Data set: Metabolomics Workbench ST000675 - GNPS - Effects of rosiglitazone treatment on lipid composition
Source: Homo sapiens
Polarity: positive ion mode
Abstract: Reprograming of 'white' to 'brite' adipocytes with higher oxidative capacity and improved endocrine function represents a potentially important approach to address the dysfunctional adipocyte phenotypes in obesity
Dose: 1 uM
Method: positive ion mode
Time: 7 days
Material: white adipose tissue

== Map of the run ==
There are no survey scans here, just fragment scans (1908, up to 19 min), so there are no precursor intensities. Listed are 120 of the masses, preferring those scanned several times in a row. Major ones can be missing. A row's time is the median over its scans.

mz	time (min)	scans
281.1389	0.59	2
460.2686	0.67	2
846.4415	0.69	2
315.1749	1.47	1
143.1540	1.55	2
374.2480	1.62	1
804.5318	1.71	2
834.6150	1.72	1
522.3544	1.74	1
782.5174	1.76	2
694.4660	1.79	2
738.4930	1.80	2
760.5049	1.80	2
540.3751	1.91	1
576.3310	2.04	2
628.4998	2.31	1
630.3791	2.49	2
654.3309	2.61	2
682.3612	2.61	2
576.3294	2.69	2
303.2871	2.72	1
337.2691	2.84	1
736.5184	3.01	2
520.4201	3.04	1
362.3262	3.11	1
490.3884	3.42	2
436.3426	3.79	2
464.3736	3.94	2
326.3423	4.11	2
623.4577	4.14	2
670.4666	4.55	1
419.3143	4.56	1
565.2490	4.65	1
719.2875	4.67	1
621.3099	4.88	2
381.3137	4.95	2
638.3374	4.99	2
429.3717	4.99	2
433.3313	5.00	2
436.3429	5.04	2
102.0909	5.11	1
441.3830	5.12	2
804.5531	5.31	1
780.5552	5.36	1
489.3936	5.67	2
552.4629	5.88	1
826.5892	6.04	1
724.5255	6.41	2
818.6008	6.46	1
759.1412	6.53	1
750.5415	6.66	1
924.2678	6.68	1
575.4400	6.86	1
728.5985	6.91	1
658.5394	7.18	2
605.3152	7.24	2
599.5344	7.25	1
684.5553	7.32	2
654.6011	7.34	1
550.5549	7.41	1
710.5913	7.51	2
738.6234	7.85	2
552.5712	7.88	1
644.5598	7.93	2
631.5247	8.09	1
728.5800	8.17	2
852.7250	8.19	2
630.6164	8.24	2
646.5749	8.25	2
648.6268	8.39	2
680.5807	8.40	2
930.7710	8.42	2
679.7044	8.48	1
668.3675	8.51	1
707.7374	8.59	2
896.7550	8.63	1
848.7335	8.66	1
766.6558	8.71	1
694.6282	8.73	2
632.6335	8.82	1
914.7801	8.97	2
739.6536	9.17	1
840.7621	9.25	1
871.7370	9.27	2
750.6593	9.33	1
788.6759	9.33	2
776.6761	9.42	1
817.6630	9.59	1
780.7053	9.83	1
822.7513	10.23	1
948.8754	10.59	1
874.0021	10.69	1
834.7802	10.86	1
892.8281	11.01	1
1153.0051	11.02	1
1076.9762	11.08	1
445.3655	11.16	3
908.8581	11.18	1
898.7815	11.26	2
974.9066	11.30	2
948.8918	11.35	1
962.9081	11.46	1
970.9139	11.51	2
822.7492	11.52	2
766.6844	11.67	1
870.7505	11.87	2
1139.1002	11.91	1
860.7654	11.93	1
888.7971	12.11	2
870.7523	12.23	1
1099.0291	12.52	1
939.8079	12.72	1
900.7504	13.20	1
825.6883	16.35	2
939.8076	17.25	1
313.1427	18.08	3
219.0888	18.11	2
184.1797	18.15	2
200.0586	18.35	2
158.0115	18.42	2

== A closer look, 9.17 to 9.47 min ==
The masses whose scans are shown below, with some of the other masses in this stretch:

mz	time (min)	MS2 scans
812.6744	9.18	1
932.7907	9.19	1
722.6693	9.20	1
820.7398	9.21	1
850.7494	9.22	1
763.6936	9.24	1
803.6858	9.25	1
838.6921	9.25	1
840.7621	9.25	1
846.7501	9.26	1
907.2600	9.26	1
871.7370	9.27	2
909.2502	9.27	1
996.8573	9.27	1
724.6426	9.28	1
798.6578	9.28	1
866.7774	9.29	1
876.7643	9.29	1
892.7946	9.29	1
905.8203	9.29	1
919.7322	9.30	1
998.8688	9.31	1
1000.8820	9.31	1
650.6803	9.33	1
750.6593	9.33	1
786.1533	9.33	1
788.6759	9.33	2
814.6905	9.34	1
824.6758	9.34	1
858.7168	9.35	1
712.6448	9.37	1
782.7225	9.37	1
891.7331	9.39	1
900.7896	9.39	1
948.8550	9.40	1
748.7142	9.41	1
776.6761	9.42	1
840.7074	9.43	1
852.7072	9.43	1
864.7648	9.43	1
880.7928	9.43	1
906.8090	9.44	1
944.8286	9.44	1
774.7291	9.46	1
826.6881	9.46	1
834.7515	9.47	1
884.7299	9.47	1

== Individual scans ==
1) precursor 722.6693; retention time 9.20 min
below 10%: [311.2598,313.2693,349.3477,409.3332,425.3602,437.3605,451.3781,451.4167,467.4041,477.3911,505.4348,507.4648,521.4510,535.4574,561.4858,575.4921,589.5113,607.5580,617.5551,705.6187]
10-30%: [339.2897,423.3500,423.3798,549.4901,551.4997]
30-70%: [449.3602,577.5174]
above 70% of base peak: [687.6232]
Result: Best ion formula, uncertain: C45H88NO5+.

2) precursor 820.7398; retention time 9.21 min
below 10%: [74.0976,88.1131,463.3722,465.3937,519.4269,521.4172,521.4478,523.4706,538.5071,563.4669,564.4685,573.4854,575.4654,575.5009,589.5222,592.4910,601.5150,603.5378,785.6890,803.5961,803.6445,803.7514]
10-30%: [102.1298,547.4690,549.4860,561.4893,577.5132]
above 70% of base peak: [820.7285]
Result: Best ion formula, uncertain: C51H98NO6+. Confidence 0.74. Class: Glycerolipids.
Assigned peaks:
- 603.5378 = C39H71O4+
- 592.4910 = C36H66NO5+
- 589.5222 = C38H69O4+
- 575.5009 = C37H67O4+
- 564.4685 = C34H62NO5+
- 563.4669 = C35H63O5+
- 561.4893 = C36H65O4+
- 549.4860 = C35H65O4+
- 547.4690 = C35H63O4+
- 523.4706 = C33H63O4+
- 521.4172 = C32H57O5+
- 465.3937 = C29H53O4+

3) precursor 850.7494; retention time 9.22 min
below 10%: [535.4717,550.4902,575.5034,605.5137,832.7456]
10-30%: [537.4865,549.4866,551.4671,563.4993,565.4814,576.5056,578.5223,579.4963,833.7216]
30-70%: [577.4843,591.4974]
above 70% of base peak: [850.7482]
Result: Best ion formula, uncertain: C52H100NO7+.
Assigned peaks:
- 850.7482 = C52H100NO7+ precursor
- 833.7216 = C52H97O7+ (NH3 lost)
- 832.7456 = C52H98NO6+ (H2O lost)
- 605.5137 = C38H69O5+
- 591.4974 = C37H67O5+
- 579.4963 = C36H67O5+
- 577.4843 = C36H65O5+
- 575.5034 = C37H67O4+
- 565.4814 = C35H65O5+
- 551.4671 = C34H63O5+
- 549.4866 = C35H65O4+
- 537.4865 = C34H65O4+
- 535.4717 = C34H63O4+

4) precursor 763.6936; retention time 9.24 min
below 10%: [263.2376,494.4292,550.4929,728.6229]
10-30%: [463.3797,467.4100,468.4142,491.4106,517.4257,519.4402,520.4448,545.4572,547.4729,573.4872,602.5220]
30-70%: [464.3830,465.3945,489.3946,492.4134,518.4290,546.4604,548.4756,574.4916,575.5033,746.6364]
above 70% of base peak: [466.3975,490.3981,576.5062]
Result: Best ion formula, uncertain: C47H91N2O5+. Another ion of the same compound would help confirm this.

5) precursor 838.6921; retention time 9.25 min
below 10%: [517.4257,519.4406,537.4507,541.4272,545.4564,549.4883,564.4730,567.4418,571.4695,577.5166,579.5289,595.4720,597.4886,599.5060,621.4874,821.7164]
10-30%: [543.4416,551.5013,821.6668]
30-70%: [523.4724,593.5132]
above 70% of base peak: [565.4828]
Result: Best ion formula, uncertain: C53H92NO6+.
Assigned peaks:
- 821.6668 = C53H89O6+ (NH3 lost)
- 597.4886 = C39H65O4+
- 595.4720 = C39H63O4+
- 593.5132 = C37H69O5+
- 577.5166 = C37H69O4+
- 565.4828 = C35H65O5+
- 551.5013 = C35H67O4+
- 543.4416 = C35H59O4+
- 541.4272 = C35H57O4+
- 523.4724 = C33H63O4+
- 519.4406 = C33H59O4+
- 517.4257 = C33H57O4+

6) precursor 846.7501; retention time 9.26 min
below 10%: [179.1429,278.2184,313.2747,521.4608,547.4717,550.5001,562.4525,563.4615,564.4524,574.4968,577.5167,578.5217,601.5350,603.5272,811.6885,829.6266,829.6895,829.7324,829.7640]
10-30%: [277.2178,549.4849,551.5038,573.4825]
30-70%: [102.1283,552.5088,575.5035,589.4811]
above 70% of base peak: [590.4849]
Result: The ion is C53H100NO6+. Confidence 0.97. Class: Glycerolipids.
Assigned peaks:
- 829.7324 = C53H97O6+ (NH3 lost)
- 589.4811 = C37H65O5+
- 577.5167 = C37H69O4+
- 575.5035 = C37H67O4+
- 562.4525 = C34H60NO5+
- 551.5038 = C35H67O4+
- 549.4849 = C35H65O4+
- 547.4717 = C35H63O4+
- 521.4608 = C33H61O4+
- 313.2747 = C19H37O3+
- 277.2178 = C18H29O2+
- 179.1429 = C12H19O+

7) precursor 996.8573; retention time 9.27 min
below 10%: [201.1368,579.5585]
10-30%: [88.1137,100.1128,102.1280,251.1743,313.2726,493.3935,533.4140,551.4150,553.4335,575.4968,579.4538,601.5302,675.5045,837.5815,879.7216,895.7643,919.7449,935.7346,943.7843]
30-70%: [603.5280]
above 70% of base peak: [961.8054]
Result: Best ion formula, uncertain: C59H116N2O7P+. The selected precursor is its M+1 isotope peak. Confidence 0.57.

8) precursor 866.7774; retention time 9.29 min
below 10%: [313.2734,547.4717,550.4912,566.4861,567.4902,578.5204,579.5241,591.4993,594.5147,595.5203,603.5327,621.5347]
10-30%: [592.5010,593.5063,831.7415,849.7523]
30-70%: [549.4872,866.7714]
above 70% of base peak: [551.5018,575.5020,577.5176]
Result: The ion is C53H104NO7+. Confidence 0.98. Class: Glycerolipids.
Assigned peaks:
- 849.7523 = C53H101O7+ (NH3 lost)
- 831.7415 = C53H99O6+ (H2O + NH3 lost)
- 577.5176 = C37H69O4+
- 551.5018 = C35H67O4+
- 549.4872 = C35H65O4+

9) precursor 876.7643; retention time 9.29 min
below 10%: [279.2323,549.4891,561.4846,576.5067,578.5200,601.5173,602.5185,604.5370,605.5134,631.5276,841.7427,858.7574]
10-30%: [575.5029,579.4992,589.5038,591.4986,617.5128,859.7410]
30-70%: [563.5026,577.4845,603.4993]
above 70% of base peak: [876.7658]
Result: Likely formula C54H98O7 ([M+NH4]+, ion C54H102NO7+). Confidence 0.95. Class: Glycerolipids.
Assigned peaks:
- 876.7658 = C54H102NO7+ precursor
- 859.7410 = C54H99O7+ (NH3 lost)
- 858.7574 = C54H100NO6+ (H2O lost)
- 617.5128 = C39H69O5+
- 605.5134 = C38H69O5+
- 604.5370 = C38H70NO4+
- 603.4993 = C38H67O5+
- 602.5185 = C38H68NO4+
- 601.5173 = C39H69O4+
- 591.4986 = C37H67O5+
- 589.5038 = C34H69O7+
- 579.4992 = C36H67O5+
- 578.5200 = C36H68NO4+
- 577.4845 = C36H65O5+
- 575.5029 = C37H67O4+
- 563.5026 = C36H67O4+
- 561.4846 = C36H65O4+

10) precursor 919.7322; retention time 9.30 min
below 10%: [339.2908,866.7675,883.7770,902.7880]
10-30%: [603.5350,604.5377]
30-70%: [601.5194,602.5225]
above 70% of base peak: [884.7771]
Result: The ion is C57H100NaO7+. Confidence 0.97. Class: Glycerolipids. Another ion of the same compound would help confirm this.

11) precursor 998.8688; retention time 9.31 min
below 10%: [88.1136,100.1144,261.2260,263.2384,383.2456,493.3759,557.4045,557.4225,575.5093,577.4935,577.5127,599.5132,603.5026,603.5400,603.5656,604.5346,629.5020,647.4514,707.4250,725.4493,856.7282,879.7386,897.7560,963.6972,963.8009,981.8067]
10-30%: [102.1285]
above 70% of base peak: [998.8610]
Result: By mass alone: 102.1285 C6H16N+, 88.1136 C5H14N+.

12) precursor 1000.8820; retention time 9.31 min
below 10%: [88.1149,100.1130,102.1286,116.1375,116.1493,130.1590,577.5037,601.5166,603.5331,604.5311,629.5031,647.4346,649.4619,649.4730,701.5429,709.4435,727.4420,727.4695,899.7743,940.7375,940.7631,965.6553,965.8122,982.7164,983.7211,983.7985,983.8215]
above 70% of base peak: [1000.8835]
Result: By mass alone: 130.1590 C8H20N+, 102.1286 C6H16N+, 100.1130 C6H14N+.

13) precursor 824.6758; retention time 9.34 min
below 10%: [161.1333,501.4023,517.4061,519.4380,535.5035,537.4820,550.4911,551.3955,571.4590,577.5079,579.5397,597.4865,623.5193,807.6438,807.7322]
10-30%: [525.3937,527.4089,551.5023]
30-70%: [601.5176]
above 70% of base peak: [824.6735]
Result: Best ion formula, uncertain: C52H90NO6+.
Assigned peaks:
- 824.6735 = C52H90NO6+ precursor
- 601.5176 = C39H69O4+
- 551.5023 = C35H67O4+
- 527.4089 = C34H55O4+
- 525.3937 = C34H53O4+
- 161.1333 = C12H17+

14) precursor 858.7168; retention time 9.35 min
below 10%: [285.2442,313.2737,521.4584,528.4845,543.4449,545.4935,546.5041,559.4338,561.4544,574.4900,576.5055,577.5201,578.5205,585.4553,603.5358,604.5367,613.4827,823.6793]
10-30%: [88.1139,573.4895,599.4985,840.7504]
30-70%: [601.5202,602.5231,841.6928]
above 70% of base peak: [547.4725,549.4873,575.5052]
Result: Best ion formula, uncertain: C53H96NO7+. Confidence 0.70. Class: Glycerolipids.
Assigned peaks:
- 841.6928 = C53H93O7+ (NH3 lost)
- 823.6793 = C53H91O6+ (H2O + NH3 lost)
- 603.5358 = C39H71O4+
- 601.5202 = C39H69O4+
- 585.4553 = C37H61O5+
- 577.5201 = C37H69O4+
- 575.5052 = C37H67O4+
- 573.4895 = C37H65O4+
- 561.4544 = C35H61O5+
- 549.4873 = C35H65O4+
- 547.4725 = C35H63O4+
- 545.4935 = C36H65O3+
- 313.2737 = C19H37O3+

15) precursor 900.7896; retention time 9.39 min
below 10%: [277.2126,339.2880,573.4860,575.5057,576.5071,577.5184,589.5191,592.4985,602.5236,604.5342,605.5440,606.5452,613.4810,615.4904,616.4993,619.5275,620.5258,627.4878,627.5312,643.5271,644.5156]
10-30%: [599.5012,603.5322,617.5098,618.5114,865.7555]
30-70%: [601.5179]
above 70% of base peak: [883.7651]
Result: Neutral losses: NH3 to 883.7651, H2O + NH3 to 865.7555.

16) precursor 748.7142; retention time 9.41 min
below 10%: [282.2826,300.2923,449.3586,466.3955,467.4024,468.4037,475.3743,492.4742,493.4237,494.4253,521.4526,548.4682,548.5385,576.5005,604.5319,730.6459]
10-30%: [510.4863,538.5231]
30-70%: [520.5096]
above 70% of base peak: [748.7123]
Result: Tentative formulas, best first: C48H94NO4+, score 0.59. If C48H94NO4+: fragments: 548.5385 C36H70NO2+, 538.5231 C34H68NO3+, 520.5096 C34H66NO2+, 510.4863 C32H64NO3+, 494.4253 C30H56NO4+, 468.4037 C28H54NO4+, 300.2923 C18H38NO2+.

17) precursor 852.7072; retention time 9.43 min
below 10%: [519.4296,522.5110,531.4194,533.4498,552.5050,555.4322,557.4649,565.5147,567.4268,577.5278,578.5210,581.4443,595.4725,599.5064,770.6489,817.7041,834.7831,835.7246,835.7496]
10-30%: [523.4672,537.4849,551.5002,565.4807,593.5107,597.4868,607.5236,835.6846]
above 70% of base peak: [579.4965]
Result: Best ion formula, uncertain: C54H94NO6+. Confidence 0.66.
Assigned peaks:
- 835.6846 = C54H91O6+ (NH3 lost)
- 770.6489 = C52H84NO3+
- 599.5064 = C39H67O4+
- 597.4868 = C39H65O4+
- 593.5107 = C37H69O5+
- 579.4965 = C36H67O5+
- 578.5210 = C36H68NO4+
- 565.4807 = C35H65O5+
- 551.5002 = C35H67O4+
- 537.4849 = C34H65O4+

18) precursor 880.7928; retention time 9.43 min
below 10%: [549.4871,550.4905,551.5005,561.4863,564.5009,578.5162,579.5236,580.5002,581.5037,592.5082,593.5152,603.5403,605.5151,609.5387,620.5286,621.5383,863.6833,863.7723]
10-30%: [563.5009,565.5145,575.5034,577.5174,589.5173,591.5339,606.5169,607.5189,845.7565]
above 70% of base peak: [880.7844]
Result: Neutral losses: NH3 to 863.7723, H2O + NH3 to 845.7565.

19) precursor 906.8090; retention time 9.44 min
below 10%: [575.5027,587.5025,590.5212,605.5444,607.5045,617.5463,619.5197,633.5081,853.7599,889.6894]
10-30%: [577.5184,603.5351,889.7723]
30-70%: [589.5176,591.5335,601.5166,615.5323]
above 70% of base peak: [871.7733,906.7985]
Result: Best ion formula, uncertain: C56H108NO7+.
Assigned peaks:
- 871.7733 = C56H103O6+ (H2O + NH3 lost)
- 853.7599 = C56H101O5+ (2 H2O + NH3 lost)
- 617.5463 = C40H73O4+
- 603.5351 = C39H71O4+
- 591.5335 = C38H71O4+
- 589.5176 = C38H69O4+
- 577.5184 = C37H69O4+
- 575.5027 = C37H67O4+

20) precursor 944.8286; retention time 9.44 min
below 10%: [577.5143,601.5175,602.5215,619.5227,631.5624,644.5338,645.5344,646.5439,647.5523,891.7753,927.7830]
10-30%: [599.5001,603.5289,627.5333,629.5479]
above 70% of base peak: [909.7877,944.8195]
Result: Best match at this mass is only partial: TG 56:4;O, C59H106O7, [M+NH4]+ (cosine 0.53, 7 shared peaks). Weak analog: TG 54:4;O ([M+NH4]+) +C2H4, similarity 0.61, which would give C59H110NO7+.

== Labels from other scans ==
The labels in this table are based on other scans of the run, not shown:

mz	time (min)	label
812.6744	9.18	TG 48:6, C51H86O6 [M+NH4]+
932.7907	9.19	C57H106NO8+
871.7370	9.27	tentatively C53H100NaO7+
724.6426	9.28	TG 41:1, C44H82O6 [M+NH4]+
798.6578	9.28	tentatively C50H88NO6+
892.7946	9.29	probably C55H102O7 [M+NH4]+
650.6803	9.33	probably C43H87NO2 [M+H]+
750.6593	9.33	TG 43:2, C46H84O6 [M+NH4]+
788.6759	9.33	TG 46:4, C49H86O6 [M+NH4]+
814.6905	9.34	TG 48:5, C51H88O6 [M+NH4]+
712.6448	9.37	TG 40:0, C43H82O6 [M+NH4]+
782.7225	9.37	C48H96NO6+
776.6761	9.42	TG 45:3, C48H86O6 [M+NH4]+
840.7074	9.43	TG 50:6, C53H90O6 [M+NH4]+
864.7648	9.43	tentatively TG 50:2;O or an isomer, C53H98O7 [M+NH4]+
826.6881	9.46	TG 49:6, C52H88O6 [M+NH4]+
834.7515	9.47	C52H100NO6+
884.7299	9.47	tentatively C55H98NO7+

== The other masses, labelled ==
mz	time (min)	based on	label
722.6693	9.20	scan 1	tentatively C45H88NO5+
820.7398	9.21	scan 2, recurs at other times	tentatively C51H98NO6+ (perhaps background, or a peak's tail)
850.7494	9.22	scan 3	tentatively C52H100NO7+
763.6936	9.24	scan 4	tentatively C47H91N2O5+
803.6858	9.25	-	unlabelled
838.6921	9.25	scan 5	tentatively C53H92NO6+
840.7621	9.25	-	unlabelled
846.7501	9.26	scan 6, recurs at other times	C53H100NO6+ (perhaps background, or a peak's tail)
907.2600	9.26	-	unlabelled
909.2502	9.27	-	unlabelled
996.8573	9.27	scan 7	perhaps an isotope peak of C59H116N2O7P+
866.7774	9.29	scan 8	C53H104NO7+
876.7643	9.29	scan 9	probably C54H98O7 [M+NH4]+
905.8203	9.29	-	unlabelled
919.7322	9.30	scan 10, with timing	probably C57H100NaO7+, though it may just be [M+2Na-H]+ of the molecule that gives 892.7946 (C55H102O7)
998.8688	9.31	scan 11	unlabelled
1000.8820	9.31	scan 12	unlabelled
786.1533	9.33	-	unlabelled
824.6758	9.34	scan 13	tentatively C52H90NO6+
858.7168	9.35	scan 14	tentatively C53H96NO7+
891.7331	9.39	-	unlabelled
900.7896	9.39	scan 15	unlabelled
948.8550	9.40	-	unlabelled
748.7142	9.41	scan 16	unlabelled
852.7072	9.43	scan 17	tentatively C54H94NO6+
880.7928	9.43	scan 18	unlabelled
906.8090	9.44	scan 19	tentatively C56H108NO7+
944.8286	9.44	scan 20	unlabelled
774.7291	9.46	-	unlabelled